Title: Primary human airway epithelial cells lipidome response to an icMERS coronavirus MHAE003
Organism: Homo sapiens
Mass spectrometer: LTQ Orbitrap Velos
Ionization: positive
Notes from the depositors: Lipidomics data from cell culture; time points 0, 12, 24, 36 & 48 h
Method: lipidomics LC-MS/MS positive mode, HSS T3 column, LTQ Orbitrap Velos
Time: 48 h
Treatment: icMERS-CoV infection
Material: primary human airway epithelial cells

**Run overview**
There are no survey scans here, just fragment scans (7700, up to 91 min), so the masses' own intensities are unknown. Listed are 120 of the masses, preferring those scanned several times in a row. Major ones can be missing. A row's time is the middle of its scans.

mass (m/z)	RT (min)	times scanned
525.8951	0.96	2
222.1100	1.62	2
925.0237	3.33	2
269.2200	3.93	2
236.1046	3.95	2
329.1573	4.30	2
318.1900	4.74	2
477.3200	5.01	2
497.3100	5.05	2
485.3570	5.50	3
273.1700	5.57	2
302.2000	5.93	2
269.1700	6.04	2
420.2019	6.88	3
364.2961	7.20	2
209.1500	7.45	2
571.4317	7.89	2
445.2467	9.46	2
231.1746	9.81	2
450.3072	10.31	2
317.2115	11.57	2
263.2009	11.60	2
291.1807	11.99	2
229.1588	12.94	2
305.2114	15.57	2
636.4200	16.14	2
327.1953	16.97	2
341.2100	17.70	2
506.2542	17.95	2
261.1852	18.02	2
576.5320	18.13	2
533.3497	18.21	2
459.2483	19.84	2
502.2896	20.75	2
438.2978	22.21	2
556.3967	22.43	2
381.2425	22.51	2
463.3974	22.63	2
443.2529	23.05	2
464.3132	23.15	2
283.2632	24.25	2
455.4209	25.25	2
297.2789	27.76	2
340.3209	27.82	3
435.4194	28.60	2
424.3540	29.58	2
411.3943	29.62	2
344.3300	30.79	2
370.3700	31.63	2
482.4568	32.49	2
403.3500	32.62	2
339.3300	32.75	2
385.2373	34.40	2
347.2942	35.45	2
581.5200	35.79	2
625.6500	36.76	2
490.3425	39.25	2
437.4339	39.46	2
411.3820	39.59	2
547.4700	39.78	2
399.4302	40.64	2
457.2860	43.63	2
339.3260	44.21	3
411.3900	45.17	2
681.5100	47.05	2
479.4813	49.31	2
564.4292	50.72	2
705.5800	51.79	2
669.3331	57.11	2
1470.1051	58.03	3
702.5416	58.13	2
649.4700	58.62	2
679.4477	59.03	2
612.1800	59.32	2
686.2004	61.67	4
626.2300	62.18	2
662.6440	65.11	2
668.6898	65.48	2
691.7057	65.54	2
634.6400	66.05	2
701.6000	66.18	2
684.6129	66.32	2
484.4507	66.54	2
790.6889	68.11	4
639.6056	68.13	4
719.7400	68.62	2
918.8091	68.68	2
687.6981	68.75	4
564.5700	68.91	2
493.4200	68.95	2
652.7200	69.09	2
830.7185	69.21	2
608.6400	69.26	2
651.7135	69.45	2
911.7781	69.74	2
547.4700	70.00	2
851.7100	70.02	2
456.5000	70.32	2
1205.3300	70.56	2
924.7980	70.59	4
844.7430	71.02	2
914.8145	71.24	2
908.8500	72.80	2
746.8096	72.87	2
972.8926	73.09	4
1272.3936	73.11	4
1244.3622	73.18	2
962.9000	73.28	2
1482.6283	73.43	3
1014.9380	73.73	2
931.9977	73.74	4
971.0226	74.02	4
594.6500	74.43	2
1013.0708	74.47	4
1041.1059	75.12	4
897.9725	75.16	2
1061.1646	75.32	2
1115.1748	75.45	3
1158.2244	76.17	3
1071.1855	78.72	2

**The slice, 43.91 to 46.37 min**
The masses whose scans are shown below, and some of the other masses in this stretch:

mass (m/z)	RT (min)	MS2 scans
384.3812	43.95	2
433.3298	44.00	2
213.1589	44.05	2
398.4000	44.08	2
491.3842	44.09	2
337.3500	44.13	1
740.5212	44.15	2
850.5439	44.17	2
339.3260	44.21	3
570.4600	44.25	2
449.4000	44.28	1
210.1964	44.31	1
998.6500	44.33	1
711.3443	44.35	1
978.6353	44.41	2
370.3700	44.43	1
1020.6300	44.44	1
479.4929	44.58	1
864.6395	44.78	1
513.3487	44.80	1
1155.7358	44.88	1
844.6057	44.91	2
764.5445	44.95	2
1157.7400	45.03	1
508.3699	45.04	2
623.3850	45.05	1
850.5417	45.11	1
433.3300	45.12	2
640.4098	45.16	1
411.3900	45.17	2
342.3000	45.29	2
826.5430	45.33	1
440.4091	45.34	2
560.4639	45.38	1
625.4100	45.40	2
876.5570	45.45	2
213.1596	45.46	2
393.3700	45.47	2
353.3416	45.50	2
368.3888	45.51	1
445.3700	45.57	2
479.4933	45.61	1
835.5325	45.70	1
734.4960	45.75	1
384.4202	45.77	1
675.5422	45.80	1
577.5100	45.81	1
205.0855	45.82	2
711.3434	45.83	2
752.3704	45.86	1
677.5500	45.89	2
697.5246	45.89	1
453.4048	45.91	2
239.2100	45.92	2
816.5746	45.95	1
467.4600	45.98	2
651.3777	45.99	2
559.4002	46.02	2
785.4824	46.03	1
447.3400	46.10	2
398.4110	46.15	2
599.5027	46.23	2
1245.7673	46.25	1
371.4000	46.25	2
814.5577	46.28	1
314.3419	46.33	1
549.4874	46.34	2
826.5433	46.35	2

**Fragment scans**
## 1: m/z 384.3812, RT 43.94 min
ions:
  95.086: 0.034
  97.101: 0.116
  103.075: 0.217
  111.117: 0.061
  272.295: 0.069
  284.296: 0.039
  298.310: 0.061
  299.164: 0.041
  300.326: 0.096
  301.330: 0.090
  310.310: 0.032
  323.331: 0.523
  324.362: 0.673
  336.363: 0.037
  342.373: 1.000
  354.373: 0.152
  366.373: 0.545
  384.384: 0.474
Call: Best ion formula, uncertain: C24H50NO2+.
Peak assignments:
384.384 = C24H50NO2+ precursor
366.373 = C24H48NO+
354.373 = C23H48NO+
342.373 = C22H48NO+
324.362 = C22H46N+
323.331 = C22H43O+
300.326 = C19H42NO+
298.310 = C19H40NO+
272.295 = C17H38NO+
111.117 = C8H15+
103.075 = C5H11O2+
97.101 = C7H13+

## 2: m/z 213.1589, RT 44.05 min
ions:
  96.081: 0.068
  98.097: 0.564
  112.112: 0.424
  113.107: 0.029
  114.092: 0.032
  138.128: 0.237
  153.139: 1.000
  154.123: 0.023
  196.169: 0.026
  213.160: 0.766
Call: Ion C11H21N2O2+, likely [M+H]+ of C11H20N2O2; structure open.
Peak assignments:
213.160 = C11H21N2O2+ precursor
153.139 = C9H17N2+
138.128 = C9H16N+
112.112 = C7H14N+
98.097 = C6H12N+
96.081 = C6H10N+

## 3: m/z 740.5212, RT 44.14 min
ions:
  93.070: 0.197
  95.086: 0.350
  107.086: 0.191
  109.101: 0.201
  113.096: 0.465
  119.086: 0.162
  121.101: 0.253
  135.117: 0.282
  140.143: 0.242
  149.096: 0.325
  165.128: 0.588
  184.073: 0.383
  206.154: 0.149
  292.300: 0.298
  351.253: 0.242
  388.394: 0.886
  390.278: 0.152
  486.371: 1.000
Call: Ion formula C41H75NO8P+; adduct and structure open. Likely class: Glycerophospholipids.
Peak assignments:
486.371 = C27H53NO4P+
388.394 = C27H50N+
351.253 = C21H35O4+
292.300 = C20H38N+
206.154 = C13H20NO+
184.073 = C5H15NO4P+
165.128 = C11H17O+
149.096 = C10H13O+
140.143 = C9H18N+
135.117 = C10H15+
121.101 = C9H13+
119.086 = C9H11+
113.096 = C7H13O+
109.101 = C8H13+
107.086 = C8H11+
95.086 = C7H11+
93.070 = C7H9+

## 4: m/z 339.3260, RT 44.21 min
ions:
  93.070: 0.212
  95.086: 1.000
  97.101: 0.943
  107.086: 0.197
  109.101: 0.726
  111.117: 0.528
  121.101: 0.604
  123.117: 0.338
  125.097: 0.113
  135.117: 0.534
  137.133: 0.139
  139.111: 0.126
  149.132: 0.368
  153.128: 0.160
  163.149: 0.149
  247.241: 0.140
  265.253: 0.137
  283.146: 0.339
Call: Ion formula C22H43O2+; adduct and structure open.
Peak assignments:
265.253 = C18H33O+
163.149 = C12H19+
153.128 = C10H17O+
149.132 = C11H17+
139.111 = C9H15O+
137.133 = C10H17+
135.117 = C10H15+
125.097 = C8H13O+
123.117 = C9H15+
121.101 = C9H13+
111.117 = C8H15+
109.101 = C8H13+
107.086 = C8H11+
97.101 = C7H13+
95.086 = C7H11+
93.070 = C7H9+

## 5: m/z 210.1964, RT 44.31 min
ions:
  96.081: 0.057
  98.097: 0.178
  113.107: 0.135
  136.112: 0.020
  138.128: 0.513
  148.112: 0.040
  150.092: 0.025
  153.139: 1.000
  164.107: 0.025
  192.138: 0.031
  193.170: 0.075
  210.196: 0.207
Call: Ion C12H24N3+, likely [M+H]+ of C12H23N3; structure open.
Peak assignments:
210.196 = C12H24N3+ precursor
193.170 = C12H21N2+
153.139 = C9H17N2+
138.128 = C9H16N+
113.107 = C6H13N2+
98.097 = C6H12N+
96.081 = C6H10N+

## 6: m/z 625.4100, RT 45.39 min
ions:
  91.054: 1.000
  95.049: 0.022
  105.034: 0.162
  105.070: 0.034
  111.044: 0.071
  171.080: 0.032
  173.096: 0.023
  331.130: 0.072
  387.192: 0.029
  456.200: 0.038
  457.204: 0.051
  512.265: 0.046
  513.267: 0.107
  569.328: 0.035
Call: Best ion formula, uncertain: C38H57O7+. This ion alone may not settle the call.
Peak assignments:
111.044 = C6H7O2+
105.034 = C7H5O+
91.054 = C7H7+

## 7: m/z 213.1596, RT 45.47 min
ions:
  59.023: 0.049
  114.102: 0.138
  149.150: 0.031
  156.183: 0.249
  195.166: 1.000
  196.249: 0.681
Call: Best ion formula, uncertain: C11H21N2O2+. Much of the strong signal is not assigned to this ion.

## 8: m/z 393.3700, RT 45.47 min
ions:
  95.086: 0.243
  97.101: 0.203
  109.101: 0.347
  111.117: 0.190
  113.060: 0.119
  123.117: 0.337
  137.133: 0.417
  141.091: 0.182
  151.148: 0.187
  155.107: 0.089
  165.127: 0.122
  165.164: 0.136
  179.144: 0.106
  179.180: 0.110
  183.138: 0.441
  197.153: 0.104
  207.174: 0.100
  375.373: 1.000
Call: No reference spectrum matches. No confident formula. By mass alone: 165.164 C12H21+, 151.148 C11H19+, 137.133 C10H17+, 123.117 C9H15+, 111.117 C8H15+, 109.101 C8H13+, 97.101 C7H13+, 95.086 C7H11+.

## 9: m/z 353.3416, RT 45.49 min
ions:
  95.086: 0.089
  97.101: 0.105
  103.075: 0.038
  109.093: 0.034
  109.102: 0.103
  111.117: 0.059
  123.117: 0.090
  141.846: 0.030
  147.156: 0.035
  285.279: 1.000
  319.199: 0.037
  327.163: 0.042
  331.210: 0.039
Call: Ion C23H45O2+, likely [M+H]+ of C23H44O2; structure open.
Peak assignments:
285.279 = C18H37O2+
123.117 = C9H15+
111.117 = C8H15+
109.102 = C8H13+
97.101 = C7H13+
95.086 = C7H11+

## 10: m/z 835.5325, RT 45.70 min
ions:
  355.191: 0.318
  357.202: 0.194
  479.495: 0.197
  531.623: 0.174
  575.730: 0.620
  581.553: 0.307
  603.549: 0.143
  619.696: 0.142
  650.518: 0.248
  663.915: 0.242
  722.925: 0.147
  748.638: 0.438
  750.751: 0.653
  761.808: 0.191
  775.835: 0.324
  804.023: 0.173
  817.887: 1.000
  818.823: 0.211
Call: Best ion formula, uncertain: C48H76NaO10+. Much of the strong signal is not assigned to this ion.

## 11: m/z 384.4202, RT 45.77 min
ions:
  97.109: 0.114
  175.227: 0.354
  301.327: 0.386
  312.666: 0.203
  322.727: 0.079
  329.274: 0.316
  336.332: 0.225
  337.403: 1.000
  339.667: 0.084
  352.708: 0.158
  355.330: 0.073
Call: Best ion formula, uncertain: C25H54NO+. A better scan would help confirm this. Much of the strong signal is not assigned to this ion.

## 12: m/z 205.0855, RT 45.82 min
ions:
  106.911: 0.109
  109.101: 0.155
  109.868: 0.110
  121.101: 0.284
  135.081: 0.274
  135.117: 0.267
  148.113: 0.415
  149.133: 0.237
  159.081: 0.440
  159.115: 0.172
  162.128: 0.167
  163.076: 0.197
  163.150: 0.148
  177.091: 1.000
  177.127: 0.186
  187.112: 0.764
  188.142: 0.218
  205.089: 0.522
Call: Best ion formula, uncertain: C12H13O3+.

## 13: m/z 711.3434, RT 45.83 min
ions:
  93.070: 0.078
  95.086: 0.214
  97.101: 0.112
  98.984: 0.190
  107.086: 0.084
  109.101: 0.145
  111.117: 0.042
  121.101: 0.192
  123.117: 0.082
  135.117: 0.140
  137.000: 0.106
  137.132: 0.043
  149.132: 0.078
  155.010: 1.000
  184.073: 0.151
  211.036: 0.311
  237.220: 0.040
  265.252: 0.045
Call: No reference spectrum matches. No confident formula. By mass alone: 149.132 C11H17+, 135.117 C10H15+, 123.117 C9H15+, 121.101 C9H13+, 109.101 C8H13+, 107.086 C8H11+, 97.101 C7H13+, 95.086 C7H11+, 93.070 C7H9+.

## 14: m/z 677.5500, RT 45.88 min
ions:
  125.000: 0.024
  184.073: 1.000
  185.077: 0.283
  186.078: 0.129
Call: Best ion formula, uncertain: C37H76N2O6P+. The selected precursor is its M+2 isotope peak.

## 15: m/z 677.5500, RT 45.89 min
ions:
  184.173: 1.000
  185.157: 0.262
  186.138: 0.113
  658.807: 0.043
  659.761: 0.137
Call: Best ion formula, uncertain: C45H73O4+. A better scan would help confirm this. Much of the strong signal is not assigned to this ion.

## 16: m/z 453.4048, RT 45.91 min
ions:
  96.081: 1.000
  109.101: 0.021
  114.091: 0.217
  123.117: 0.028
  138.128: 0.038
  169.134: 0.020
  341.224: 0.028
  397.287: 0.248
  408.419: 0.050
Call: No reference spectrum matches. Tentative formulas, best first: C27H53N2O3+, score 0.86. If right, neutral C27H52N2O3, [M+H]+. Under C27H53N2O3+: assigned ions: 114.091 C6H12NO+, 96.081 C6H10N+.

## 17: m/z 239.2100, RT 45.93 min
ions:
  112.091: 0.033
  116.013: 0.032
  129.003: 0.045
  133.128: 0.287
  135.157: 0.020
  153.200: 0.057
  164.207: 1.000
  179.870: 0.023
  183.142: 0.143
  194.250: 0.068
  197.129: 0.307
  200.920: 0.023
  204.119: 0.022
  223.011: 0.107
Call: Ion formula C14H27N2O+; adduct and structure open. A better scan would help confirm this. Much of the strong signal is not assigned to this ion.

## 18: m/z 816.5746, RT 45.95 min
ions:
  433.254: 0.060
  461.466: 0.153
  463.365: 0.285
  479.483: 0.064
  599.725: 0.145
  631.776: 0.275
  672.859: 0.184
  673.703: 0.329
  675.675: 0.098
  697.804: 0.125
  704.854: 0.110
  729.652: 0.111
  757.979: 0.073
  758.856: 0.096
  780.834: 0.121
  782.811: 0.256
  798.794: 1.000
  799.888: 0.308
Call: Best ion formula, uncertain: C44H83NO10P+. A better scan would help confirm this. Much of the strong signal is not assigned to this ion.

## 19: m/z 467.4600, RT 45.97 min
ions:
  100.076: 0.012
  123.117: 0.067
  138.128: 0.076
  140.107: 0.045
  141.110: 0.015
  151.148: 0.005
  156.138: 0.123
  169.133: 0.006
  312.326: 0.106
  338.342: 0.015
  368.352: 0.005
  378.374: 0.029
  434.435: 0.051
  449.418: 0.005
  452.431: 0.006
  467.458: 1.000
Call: Ion C29H59N2O2+, likely [M+H]+ of C29H58N2O2; structure open.
Peak assignments:
467.458 = C29H59N2O2+ precursor
378.374 = C25H48NO+
368.352 = C23H46NO2+
338.342 = C22H44NO+
312.326 = C20H42NO+
169.133 = C9H17N2O+
156.138 = C9H18NO+
151.148 = C11H19+
140.107 = C8H14NO+
138.128 = C9H16N+
123.117 = C9H15+
100.076 = C5H10NO+
Chance of each structure for C29H58N2O2 [M+H]+:
CCCCCCCCCCCCCCCCCCCC(=O)NC1CC(C)(C)N(O)C(C)(C)C1 (in silico) 0.20
other 0.80

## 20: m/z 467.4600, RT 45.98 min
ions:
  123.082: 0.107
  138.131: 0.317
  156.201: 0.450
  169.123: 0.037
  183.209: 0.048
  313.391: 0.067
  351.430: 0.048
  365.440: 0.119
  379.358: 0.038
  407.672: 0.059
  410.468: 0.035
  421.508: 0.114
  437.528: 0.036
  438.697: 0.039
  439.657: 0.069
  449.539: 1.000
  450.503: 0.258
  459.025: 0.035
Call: Best ion formula, uncertain: C29H59N2O2+. A better scan would help confirm this. Much of the strong signal is not assigned to this ion.

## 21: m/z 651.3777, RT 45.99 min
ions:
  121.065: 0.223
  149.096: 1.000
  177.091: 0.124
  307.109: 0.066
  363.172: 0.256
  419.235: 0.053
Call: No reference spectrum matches. Tentative formulas, best first: C39H56O6P+, score 0.17.

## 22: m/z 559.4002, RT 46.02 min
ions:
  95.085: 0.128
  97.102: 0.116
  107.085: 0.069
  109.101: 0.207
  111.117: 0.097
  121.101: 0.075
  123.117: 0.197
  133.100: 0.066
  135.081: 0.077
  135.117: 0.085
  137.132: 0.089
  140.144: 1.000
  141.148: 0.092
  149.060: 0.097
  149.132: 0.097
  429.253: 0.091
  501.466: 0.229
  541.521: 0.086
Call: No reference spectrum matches. No confident formula. By mass alone: 149.132 C11H17+, 140.144 C9H18N+, 135.117 C10H15+, 123.117 C9H15+, 121.101 C9H13+, 111.117 C8H15+, 109.101 C8H13+, 107.085 C8H11+, 97.102 C7H13+, 95.085 C7H11+.

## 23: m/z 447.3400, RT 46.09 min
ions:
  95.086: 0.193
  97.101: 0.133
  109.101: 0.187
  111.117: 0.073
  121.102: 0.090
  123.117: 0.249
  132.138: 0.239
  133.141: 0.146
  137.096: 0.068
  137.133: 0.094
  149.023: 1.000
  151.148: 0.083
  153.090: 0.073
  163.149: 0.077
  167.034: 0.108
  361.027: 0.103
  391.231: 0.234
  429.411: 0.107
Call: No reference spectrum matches. No confident formula. By mass alone: 163.149 C12H19+, 137.133 C10H17+, 132.138 C7H18NO+, 123.117 C9H15+, 121.102 C9H13+, 111.117 C8H15+, 109.101 C8H13+, 97.101 C7H13+, 95.086 C7H11+.

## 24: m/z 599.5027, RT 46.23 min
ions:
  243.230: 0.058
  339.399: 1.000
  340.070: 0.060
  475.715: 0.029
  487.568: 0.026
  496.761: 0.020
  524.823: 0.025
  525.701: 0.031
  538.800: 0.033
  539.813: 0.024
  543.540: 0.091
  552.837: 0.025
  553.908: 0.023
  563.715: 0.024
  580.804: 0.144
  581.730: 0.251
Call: Best ion formula, uncertain: C39H67O4+.
Peak assignments:
339.399 = C24H51+

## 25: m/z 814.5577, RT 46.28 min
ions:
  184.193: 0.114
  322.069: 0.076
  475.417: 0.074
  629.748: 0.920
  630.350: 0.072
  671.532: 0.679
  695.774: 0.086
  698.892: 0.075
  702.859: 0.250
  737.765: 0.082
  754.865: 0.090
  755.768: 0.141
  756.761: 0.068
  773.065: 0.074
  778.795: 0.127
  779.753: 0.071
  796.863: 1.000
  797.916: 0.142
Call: Best ion formula, uncertain: C44H81NO10P+. Much of the strong signal is not assigned to this ion.

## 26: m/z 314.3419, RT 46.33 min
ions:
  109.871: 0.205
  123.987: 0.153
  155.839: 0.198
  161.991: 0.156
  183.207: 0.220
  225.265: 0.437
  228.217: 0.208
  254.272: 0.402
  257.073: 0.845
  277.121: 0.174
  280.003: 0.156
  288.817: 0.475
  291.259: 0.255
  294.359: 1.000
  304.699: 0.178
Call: Best ion formula, uncertain: C20H44NO+. A better scan would help confirm this.

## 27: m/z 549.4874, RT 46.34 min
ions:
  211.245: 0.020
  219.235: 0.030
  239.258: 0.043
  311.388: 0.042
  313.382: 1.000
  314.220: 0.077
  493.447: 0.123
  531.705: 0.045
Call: Ion formula C35H65O4+; adduct and structure open. A better scan would help confirm this.

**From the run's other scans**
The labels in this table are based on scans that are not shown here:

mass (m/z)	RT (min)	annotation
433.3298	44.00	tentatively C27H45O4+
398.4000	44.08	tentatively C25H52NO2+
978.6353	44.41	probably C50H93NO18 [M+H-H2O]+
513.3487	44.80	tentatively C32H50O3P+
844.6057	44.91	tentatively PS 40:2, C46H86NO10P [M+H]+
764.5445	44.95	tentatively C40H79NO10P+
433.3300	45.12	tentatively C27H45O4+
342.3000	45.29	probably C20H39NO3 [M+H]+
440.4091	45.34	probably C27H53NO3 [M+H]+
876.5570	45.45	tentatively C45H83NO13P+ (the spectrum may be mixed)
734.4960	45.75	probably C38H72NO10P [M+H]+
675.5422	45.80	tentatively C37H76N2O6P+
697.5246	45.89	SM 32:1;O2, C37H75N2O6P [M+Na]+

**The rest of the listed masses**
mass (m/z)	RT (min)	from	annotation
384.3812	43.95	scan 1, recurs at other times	tentatively C24H50NO2+ (perhaps background, or a peak's tail)
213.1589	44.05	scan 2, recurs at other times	probably C11H20N2O2 [M+H]+ (perhaps background, or a peak's tail)
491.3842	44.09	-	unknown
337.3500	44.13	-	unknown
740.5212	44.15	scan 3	C41H75NO8P+
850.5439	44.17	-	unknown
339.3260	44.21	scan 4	C22H43O2+
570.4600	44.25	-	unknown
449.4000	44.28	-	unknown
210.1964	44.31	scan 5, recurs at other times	probably C12H23N3 [M+H]+ (perhaps background, or a peak's tail)
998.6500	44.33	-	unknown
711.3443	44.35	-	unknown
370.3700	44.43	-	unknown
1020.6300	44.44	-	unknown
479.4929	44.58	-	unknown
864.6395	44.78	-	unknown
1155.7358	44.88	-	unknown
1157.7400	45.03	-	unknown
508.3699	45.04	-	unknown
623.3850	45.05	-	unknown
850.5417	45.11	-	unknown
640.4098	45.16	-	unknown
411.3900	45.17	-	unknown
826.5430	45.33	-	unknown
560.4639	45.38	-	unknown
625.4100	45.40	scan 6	tentatively C38H57O7+
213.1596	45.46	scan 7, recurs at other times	tentatively C11H21N2O2+ (the spectrum may be mixed) (perhaps background, or a peak's tail)
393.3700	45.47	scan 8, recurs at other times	unknown (perhaps background, or a peak's tail)
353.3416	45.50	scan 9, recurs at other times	probably C23H44O2 [M+H]+ (perhaps background, or a peak's tail)
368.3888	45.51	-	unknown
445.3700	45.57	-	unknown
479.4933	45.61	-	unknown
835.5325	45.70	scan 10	tentatively C48H76NaO10+ (the spectrum may be mixed)
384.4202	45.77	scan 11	tentatively C25H54NO+ (the spectrum may be mixed)
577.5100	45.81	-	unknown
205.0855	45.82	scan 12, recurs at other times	tentatively C12H13O3+ (perhaps background, or a peak's tail)
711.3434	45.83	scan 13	unknown
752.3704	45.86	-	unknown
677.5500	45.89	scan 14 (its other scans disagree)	perhaps an isotope peak of C37H76N2O6P+
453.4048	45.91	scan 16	unknown
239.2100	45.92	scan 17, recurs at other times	probably C14H27N2O+ (the spectrum may be mixed) (perhaps background, or a peak's tail)
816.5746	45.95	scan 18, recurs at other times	tentatively C44H83NO10P+ (the spectrum may be mixed) (perhaps background, or a peak's tail)
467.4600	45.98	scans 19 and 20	probably C29H58N2O2 [M+H]+
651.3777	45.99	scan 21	unknown
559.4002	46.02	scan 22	unknown
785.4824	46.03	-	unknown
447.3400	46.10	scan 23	unknown
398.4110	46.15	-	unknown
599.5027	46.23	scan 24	tentatively C39H67O4+
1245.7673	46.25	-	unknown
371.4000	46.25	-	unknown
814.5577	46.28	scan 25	tentatively C44H81NO10P+ (the spectrum may be mixed)
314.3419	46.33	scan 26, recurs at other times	tentatively C20H44NO+ (perhaps background, or a peak's tail)
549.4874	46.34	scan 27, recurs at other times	probably C35H65O4+ (perhaps background, or a peak's tail)
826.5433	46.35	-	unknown